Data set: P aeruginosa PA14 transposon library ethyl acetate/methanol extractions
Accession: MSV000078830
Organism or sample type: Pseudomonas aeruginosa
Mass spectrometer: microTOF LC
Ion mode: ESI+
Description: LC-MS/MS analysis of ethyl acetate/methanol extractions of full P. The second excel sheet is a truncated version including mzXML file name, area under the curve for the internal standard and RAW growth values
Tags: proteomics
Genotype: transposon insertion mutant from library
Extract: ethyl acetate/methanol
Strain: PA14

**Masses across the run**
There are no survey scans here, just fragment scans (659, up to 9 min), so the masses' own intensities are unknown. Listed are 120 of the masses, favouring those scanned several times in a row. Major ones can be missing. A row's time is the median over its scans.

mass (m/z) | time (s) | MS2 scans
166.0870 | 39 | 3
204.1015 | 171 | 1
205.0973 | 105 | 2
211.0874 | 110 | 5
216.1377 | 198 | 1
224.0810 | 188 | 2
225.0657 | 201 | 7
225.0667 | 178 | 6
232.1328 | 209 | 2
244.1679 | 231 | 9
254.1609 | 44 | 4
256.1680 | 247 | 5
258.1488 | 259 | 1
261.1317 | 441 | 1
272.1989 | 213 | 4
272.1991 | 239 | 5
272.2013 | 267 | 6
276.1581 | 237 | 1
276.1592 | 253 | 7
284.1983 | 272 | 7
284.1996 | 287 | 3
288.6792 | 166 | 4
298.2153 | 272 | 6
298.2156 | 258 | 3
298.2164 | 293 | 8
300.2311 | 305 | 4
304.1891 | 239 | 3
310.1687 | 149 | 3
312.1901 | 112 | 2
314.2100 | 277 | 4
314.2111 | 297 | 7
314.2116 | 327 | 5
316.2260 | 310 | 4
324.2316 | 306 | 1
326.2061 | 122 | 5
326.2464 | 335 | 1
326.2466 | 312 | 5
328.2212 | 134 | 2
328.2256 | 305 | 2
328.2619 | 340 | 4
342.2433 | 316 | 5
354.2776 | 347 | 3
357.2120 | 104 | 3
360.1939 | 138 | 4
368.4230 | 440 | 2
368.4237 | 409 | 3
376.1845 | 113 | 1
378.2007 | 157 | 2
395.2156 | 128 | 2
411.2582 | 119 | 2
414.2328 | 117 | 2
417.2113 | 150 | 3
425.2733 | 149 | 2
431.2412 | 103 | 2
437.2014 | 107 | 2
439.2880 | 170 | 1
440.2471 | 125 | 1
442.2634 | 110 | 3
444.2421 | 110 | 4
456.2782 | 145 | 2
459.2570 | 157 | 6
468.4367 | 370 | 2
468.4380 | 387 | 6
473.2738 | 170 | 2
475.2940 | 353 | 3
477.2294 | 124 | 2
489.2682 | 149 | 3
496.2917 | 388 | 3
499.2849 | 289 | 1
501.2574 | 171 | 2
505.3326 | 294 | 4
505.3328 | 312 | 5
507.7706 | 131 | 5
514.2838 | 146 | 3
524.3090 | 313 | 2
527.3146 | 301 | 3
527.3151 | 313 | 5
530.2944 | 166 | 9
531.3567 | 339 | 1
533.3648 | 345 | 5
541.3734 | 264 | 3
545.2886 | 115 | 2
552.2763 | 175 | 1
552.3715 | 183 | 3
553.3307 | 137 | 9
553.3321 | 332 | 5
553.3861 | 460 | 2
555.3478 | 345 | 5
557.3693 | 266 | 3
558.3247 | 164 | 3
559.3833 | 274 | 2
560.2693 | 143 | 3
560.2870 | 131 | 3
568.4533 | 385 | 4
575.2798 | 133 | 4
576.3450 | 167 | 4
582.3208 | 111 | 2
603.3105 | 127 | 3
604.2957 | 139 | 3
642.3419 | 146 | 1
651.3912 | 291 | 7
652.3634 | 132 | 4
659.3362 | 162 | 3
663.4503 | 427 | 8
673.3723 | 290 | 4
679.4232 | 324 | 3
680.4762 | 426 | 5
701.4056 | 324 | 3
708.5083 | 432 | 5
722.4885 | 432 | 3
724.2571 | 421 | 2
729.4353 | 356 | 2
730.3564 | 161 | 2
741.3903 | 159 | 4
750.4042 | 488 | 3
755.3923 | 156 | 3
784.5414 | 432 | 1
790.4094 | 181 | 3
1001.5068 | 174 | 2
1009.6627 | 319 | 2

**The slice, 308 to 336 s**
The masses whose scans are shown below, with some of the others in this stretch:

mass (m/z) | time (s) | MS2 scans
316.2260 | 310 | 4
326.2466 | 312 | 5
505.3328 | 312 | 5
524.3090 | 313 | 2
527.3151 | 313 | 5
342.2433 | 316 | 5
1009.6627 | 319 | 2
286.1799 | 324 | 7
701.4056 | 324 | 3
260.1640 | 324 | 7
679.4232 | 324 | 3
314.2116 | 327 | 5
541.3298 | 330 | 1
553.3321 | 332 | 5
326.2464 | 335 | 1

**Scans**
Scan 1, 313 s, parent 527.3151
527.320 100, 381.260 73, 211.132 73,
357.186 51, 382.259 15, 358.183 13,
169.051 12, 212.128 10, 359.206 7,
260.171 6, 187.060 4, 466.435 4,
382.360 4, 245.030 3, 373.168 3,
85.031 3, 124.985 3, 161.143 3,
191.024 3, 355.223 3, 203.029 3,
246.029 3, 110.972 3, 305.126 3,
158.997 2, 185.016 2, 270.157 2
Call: [M+Na]+ of C26H48O9; probably Rha-C10-C10, CCCCCCCC(CC(=O)O)OC(=O)CC(CCCCCCC)OC1OC(C)C(O)C(O)C1O or a near isomer. (p = 0.77).
Peak assignments: 527.320 precursor; 381.260 C20H38NaO5+; 169.051 C8H9O4+

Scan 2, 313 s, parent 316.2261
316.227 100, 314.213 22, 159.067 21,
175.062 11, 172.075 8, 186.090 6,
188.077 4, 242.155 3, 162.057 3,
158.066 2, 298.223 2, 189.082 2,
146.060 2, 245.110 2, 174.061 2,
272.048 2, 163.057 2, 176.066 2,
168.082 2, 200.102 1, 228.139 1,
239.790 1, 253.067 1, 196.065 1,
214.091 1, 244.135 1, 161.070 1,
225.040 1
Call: C20H30NO2+; most likely C20H29NO2 as [M+H]+. No structure assigned. (p = 0.74). Class: Quinolines and derivatives.
Peak assignments: 316.227 precursor; 244.135 C15H18NO2+ loss of C5H12; 242.155 C16H20NO+ loss of C4H10O; 228.139 C15H18NO+ loss of C5H12O; 186.090 C12H12NO+; 172.075 C11H10NO+; 168.082 C12H10N+; 146.060 C9H8NO+
Candidates for C20H29NO2 [M+H]+, with the chance of each: 1-hydroxy-2-undecylquinolin-4-one, CCCCCCCCCCCc1cc(=O)c2ccccc2n1O, p=0.07; 2-undecyl-1H-indole-4-carboxylic acid, CCCCCCCCCCCc1cc2c(C(=O)O)cccc2[nH]1, p=0.06; other, p=0.87

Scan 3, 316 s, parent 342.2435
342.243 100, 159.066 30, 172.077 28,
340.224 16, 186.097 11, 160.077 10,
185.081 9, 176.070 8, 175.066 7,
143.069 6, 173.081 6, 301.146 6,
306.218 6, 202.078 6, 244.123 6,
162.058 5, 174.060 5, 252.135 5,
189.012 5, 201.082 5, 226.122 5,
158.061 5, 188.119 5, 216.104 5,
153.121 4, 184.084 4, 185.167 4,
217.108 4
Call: The ion is C22H32NO2+.

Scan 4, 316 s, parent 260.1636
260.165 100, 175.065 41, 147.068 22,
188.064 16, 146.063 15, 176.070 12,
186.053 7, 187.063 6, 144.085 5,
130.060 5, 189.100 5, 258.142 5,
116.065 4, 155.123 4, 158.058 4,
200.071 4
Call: Ion formula probably C16H22NO2+. A better scan would help confirm this.

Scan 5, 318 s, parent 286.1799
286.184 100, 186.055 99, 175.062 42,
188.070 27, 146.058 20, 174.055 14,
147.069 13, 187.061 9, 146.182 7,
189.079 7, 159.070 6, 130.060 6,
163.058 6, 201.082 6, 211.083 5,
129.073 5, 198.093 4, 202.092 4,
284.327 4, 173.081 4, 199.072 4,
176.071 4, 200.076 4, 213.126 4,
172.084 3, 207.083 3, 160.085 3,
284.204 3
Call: Probably not a sample metabolite as such: calcium adduct ion, CaC15H29NNa+. (p = 0.79)

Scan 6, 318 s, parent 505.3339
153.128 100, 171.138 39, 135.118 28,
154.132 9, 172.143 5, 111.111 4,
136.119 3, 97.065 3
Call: Elutes with scan 1, and together they fit one molecule, C26H48O9, as [M+Na]+ there and [M+H]+ here. [M+H]+ of C26H48O9; probably Rha-C10-C10, CCCCCCCC(CC(=O)O)OC(=O)CC(CCCCCCC)OC1OC(C)C(O)C(O)C1O or a near isomer. (p = 0.79).
Peak assignments: 171.138 C10H19O2+; 153.128 C10H17O+; 135.118 C10H15+

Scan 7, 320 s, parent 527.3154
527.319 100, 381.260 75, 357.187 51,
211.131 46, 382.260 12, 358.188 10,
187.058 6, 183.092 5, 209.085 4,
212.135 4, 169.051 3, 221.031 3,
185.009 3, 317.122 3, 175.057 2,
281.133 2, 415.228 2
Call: [M+Na]+ of C26H48O9; probably Rha-C10-C10, CCCCCCCC(CC(=O)O)OC(=O)CC(CCCCCCC)OC1OC(C)C(O)C(O)C1O or a near isomer. (p = 0.79).
Peak assignments: 527.319 precursor; 381.260 C20H38NaO5+; 221.031 C7H9O8+; 169.051 C8H9O4+

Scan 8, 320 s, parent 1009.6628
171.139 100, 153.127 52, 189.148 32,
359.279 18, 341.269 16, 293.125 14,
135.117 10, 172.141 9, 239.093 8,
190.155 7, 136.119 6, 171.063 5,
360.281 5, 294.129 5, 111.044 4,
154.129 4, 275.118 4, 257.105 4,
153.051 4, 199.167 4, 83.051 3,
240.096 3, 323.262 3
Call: Ion formula probably C52H97O18+. (p = 0.71).
Peak assignments: 359.279 C20H39O5+; 341.269 C20H37O4+; 293.125 C12H21O8+; 239.093 C12H15O5+; 189.148 C10H21O3+; 171.139 C10H19O2+; 171.063 C8H11O4+; 153.127 C10H17O+; 135.117 C10H15+

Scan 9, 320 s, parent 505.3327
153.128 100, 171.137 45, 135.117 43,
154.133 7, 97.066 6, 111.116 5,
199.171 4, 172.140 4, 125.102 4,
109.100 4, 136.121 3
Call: Elutes with scan 1, and together they fit one molecule, C26H48O9, as [M+Na]+ there and [M+H]+ here. [M+H]+ of C26H48O9; probably Rha-C10-C10, CCCCCCCC(CC(=O)O)OC(=O)CC(CCCCCCC)OC1OC(C)C(O)C(O)C1O or a near isomer. (p = 0.78).
Peak assignments: 199.171 C12H23O2+; 171.137 C10H19O2+; 153.128 C10H17O+; 135.117 C10H15+; 111.116 C8H15+; 97.066 C6H9O+

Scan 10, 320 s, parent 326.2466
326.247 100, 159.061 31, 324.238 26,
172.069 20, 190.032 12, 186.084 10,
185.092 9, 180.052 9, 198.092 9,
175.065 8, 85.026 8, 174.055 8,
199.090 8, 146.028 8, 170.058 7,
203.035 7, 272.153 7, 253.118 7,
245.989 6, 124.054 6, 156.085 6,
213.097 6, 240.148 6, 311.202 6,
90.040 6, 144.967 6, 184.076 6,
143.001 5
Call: Ion formula probably C22H32NO+. A better scan would help confirm this.

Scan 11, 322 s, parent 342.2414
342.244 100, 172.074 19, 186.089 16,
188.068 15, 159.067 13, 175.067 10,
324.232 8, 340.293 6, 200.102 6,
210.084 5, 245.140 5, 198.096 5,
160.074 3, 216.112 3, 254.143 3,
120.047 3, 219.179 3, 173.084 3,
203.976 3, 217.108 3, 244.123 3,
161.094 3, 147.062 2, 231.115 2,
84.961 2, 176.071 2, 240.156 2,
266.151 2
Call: The ion is C22H32NO2+. A better scan would help confirm this. (p = 0.91).
Peak assignments: 342.244 precursor; 324.232 C22H30NO+ loss of H2O; 188.068 C11H10NO2+; 186.089 C12H12NO+; 172.074 C11H10NO+; 161.094 C11H13O+; 160.074 C10H10NO+

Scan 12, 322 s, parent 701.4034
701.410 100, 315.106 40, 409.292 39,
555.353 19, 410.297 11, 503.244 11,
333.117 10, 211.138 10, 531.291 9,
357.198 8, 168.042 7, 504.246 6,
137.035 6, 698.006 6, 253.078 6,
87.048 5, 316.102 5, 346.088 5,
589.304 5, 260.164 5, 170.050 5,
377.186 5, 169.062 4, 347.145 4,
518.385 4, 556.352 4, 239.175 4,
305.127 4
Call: Tentatively CCCCCCCCCC(CC(=O)O)OC(=O)CC(CCCCCCC)OC1OC(C)C(O)C(O)C1OC1OC(C)C(O)C(O)C1O or a related isomer (C34H62O13, [M+Na]+). A better scan would help confirm this. (p = 0.52).
Candidates for C34H62O13 [M+Na]+, with the chance of each: CCCCCCCCCC(CC(=O)O)OC(=O)CC(CCCCCCC)OC1OC(C)C(O)C(O)C1OC1OC(C)C(O)C(O)C1O, p=0.34; other, p=0.66

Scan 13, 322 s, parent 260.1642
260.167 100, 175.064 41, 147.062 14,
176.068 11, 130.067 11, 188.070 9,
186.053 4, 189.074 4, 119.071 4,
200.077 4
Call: C16H22NO2+; most likely C16H21NO2 as [M+H]+. No structure assigned. (p = 0.73).
Peak assignments: 260.167 precursor; 188.070 C11H10NO2+ loss of C5H12
Candidates for C16H21NO2 [M+H]+, with the chance of each: 2-heptyl-3-hydroxy-4(1H)-Quinolone, CCCCCCCc1nc2ccccc2c(O)c1O, p=0.36; other, p=0.64

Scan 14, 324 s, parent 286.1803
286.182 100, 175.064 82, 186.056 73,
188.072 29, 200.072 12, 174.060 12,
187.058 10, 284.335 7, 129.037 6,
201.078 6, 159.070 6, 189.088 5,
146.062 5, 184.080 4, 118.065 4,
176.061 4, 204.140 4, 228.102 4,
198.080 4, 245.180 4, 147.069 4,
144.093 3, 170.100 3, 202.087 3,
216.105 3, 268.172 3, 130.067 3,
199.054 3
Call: Probably not a sample metabolite as such: calcium adduct ion, CaC15H29NNa+. (p = 0.79)

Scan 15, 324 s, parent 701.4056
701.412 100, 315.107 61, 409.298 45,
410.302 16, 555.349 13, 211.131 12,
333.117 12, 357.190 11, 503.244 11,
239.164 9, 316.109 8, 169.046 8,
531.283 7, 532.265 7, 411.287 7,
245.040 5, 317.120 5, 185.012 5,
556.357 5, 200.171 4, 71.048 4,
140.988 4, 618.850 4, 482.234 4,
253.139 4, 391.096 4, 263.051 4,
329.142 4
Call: Tentatively CCCCCCCCCC(CC(=O)O)OC(=O)CC(CCCCCCC)OC1OC(C)C(O)C(O)C1OC1OC(C)C(O)C(O)C1O or a related isomer (C34H62O13, [M+Na]+). (p = 0.52).
Peak assignments: 701.412 precursor; 555.349 C28H52NaO9+; 409.298 C24H41O5+; 329.142 C12H25O10+; 253.139 C12H22NaO4+; 169.046 C6H10NaO4+; 71.048 C4H7O+
Candidates for C34H62O13 [M+Na]+, with the chance of each: CCCCCCCCCC(CC(=O)O)OC(=O)CC(CCCCCCC)OC1OC(C)C(O)C(O)C1OC1OC(C)C(O)C(O)C1O, p=0.38; other, p=0.62

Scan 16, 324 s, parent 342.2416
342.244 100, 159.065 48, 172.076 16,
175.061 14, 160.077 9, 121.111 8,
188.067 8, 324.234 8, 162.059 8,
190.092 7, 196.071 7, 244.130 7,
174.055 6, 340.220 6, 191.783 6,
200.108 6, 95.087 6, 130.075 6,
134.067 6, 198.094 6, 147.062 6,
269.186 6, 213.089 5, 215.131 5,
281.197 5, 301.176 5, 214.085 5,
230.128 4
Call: The ion is C22H32NO2+.

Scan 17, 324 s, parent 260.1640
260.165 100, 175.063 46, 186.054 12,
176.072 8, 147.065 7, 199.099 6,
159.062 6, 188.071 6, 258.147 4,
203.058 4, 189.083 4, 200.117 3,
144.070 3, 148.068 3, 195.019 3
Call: C16H22NO2+; most likely C16H21NO2 as [M+H]+. No structure assigned. (p = 0.75).
Peak assignments: 260.165 precursor; 188.071 C11H10NO2+ loss of C5H12; 176.072 C10H10NO2+ loss of C6H12
Candidates for C16H21NO2 [M+H]+, with the chance of each: 2-heptyl-3-hydroxy-4(1H)-Quinolone, CCCCCCCc1nc2ccccc2c(O)c1O, p=0.37; other, p=0.63

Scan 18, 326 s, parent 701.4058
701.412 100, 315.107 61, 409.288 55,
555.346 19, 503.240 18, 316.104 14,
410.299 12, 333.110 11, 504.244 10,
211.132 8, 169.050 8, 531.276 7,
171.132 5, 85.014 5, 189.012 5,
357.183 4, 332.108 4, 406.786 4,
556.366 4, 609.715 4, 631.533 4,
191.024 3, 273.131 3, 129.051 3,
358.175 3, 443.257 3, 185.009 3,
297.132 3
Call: Tentatively CCCCCCCCCC(CC(=O)O)OC(=O)CC(CCCCCCC)OC1OC(C)C(O)C(O)C1OC1OC(C)C(O)C(O)C1O or a related isomer (C34H62O13, [M+Na]+). (p = 0.52).
Peak assignments: 701.412 precursor; 555.346 C28H52NaO9+; 503.240 C22H40NaO11+; 443.257 C21H40NaO8+; 409.288 C22H42NaO5+; 185.009 C7H5O6+; 169.050 C8H9O4+; 129.051 C4H10NaO3+
Candidates for C34H62O13 [M+Na]+, with the chance of each: CCCCCCCCCC(CC(=O)O)OC(=O)CC(CCCCCCC)OC1OC(C)C(O)C(O)C1OC1OC(C)C(O)C(O)C1O, p=0.38; other, p=0.62

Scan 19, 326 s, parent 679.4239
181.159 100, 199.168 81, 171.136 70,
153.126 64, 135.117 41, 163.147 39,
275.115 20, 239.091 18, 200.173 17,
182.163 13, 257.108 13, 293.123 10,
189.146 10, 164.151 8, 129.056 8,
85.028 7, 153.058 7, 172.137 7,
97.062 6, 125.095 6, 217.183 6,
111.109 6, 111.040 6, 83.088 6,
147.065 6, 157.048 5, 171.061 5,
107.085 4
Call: Elutes with scan 12, and the two masses fit one molecule, C34H62O13, as [M+Na]+ there and [M+H]+ here. Going by this scan only: Tentatively CCCCCCCCCC(CC(=O)OC(CCCCCCC)CC(=O)O)OC1OC(C)C(O)C(O)C1OC1OC(C)C(O)C(O)C1O or a related isomer (C34H62O13, [M+H]+). (p = 0.52).
Peak assignments: 293.123 C12H21O8+; 275.115 C12H19O7+; 239.091 C12H15O5+; 199.168 C12H23O2+; 189.146 C10H21O3+; 181.159 C12H21O+; 171.136 C10H19O2+; 163.147 C12H19+; 157.048 C7H9O4+; 153.126 C10H17O+; 147.065 C6H11O4+; 135.117 C10H15+; 129.056 C6H9O3+; 125.095 C8H13O+; 107.085 C8H11+; 85.028 C4H5O2+
Candidates for C34H62O13 [M+H]+, with the chance of each: CCCCCCCCCC(CC(=O)OC(CCCCCCC)CC(=O)O)OC1OC(C)C(O)C(O)C1OC1OC(C)C(O)C(O)C1O, p=0.18; CCCCCCCCCC(CC(=O)O)OC(=O)CC(CCCCCCC)OC1OC(C)C(O)C(O)C1OC1OC(C)C(O)C(O)C1O, p=0.14; other, p=0.68

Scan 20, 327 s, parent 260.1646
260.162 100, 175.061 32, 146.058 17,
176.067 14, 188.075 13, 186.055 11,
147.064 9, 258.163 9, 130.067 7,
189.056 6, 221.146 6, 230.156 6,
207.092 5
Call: Ion formula probably C16H22NO2+. A better scan would help confirm this.

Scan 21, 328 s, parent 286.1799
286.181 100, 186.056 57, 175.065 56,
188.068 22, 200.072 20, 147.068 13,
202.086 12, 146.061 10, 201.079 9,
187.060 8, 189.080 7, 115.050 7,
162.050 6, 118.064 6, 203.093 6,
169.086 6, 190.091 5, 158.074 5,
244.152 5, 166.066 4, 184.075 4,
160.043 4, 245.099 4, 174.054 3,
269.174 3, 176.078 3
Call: Probably not a sample metabolite as such: calcium adduct ion, CaC15H29NNa+. (p = 0.79)

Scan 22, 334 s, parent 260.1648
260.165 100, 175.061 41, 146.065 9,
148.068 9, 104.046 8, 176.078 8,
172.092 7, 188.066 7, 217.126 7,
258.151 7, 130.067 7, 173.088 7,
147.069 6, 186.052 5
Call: Tentatively 2-heptyl-3-hydroxy-4(1H)-Quinolone, CCCCCCCc1nc2ccccc2c(O)c1O (C16H21NO2, [M+H]+).

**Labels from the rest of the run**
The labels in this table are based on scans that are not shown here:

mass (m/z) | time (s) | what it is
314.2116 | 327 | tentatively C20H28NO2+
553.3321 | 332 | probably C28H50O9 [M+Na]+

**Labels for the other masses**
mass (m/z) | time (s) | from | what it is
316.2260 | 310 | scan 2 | probably C20H29NO2 [M+H]+
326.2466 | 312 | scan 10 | tentatively C22H32NO+
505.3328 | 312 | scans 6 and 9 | likely Rha-C10-C10 or an isomer, C26H48O9 [M+H]+
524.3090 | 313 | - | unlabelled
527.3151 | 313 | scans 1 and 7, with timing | probably [M+Na]+ of the molecule that gives 505.3328 (likely Rha-C10-C10 or an isomer)
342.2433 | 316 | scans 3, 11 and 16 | probably C22H32NO2+
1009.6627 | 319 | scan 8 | tentatively C52H97O18+
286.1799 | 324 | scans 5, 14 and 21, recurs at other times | probably a calcium adduct ion (perhaps background, or a peak's tail)
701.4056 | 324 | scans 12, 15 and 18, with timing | tentatively CCCCCCCCCC(CC(=O)O)OC(=O)CC(CCCCCCC)OC1OC(C)C(O)C(O)C1OC1OC(C)C(O)C(O)C1O or an isomer, C34H62O13 [M+Na]+, though it may just be [M+Na]+ of the molecule that gives 679.4232 (C34H62O13)
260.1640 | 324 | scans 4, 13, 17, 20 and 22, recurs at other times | tentatively 2-heptyl-3-hydroxy-4(1H)-Quinolone, C16H21NO2 [M+H]+ (perhaps background, or a peak's tail)
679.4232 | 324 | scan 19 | tentatively CCCCCCCCCC(CC(=O)OC(CCCCCCC)CC(=O)O)OC1OC(C)C(O)C(O)C1OC1OC(C)C(O)C(O)C1O or an isomer, C34H62O13 [M+H]+
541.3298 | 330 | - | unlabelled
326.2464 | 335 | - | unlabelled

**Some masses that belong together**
- At 312 s, 2 masses probably come from one molecule, likely Rha-C10-C10 or an isomer (C26H48O9): 505.3328 [M+H]+ and 527.3151 [M+Na]+.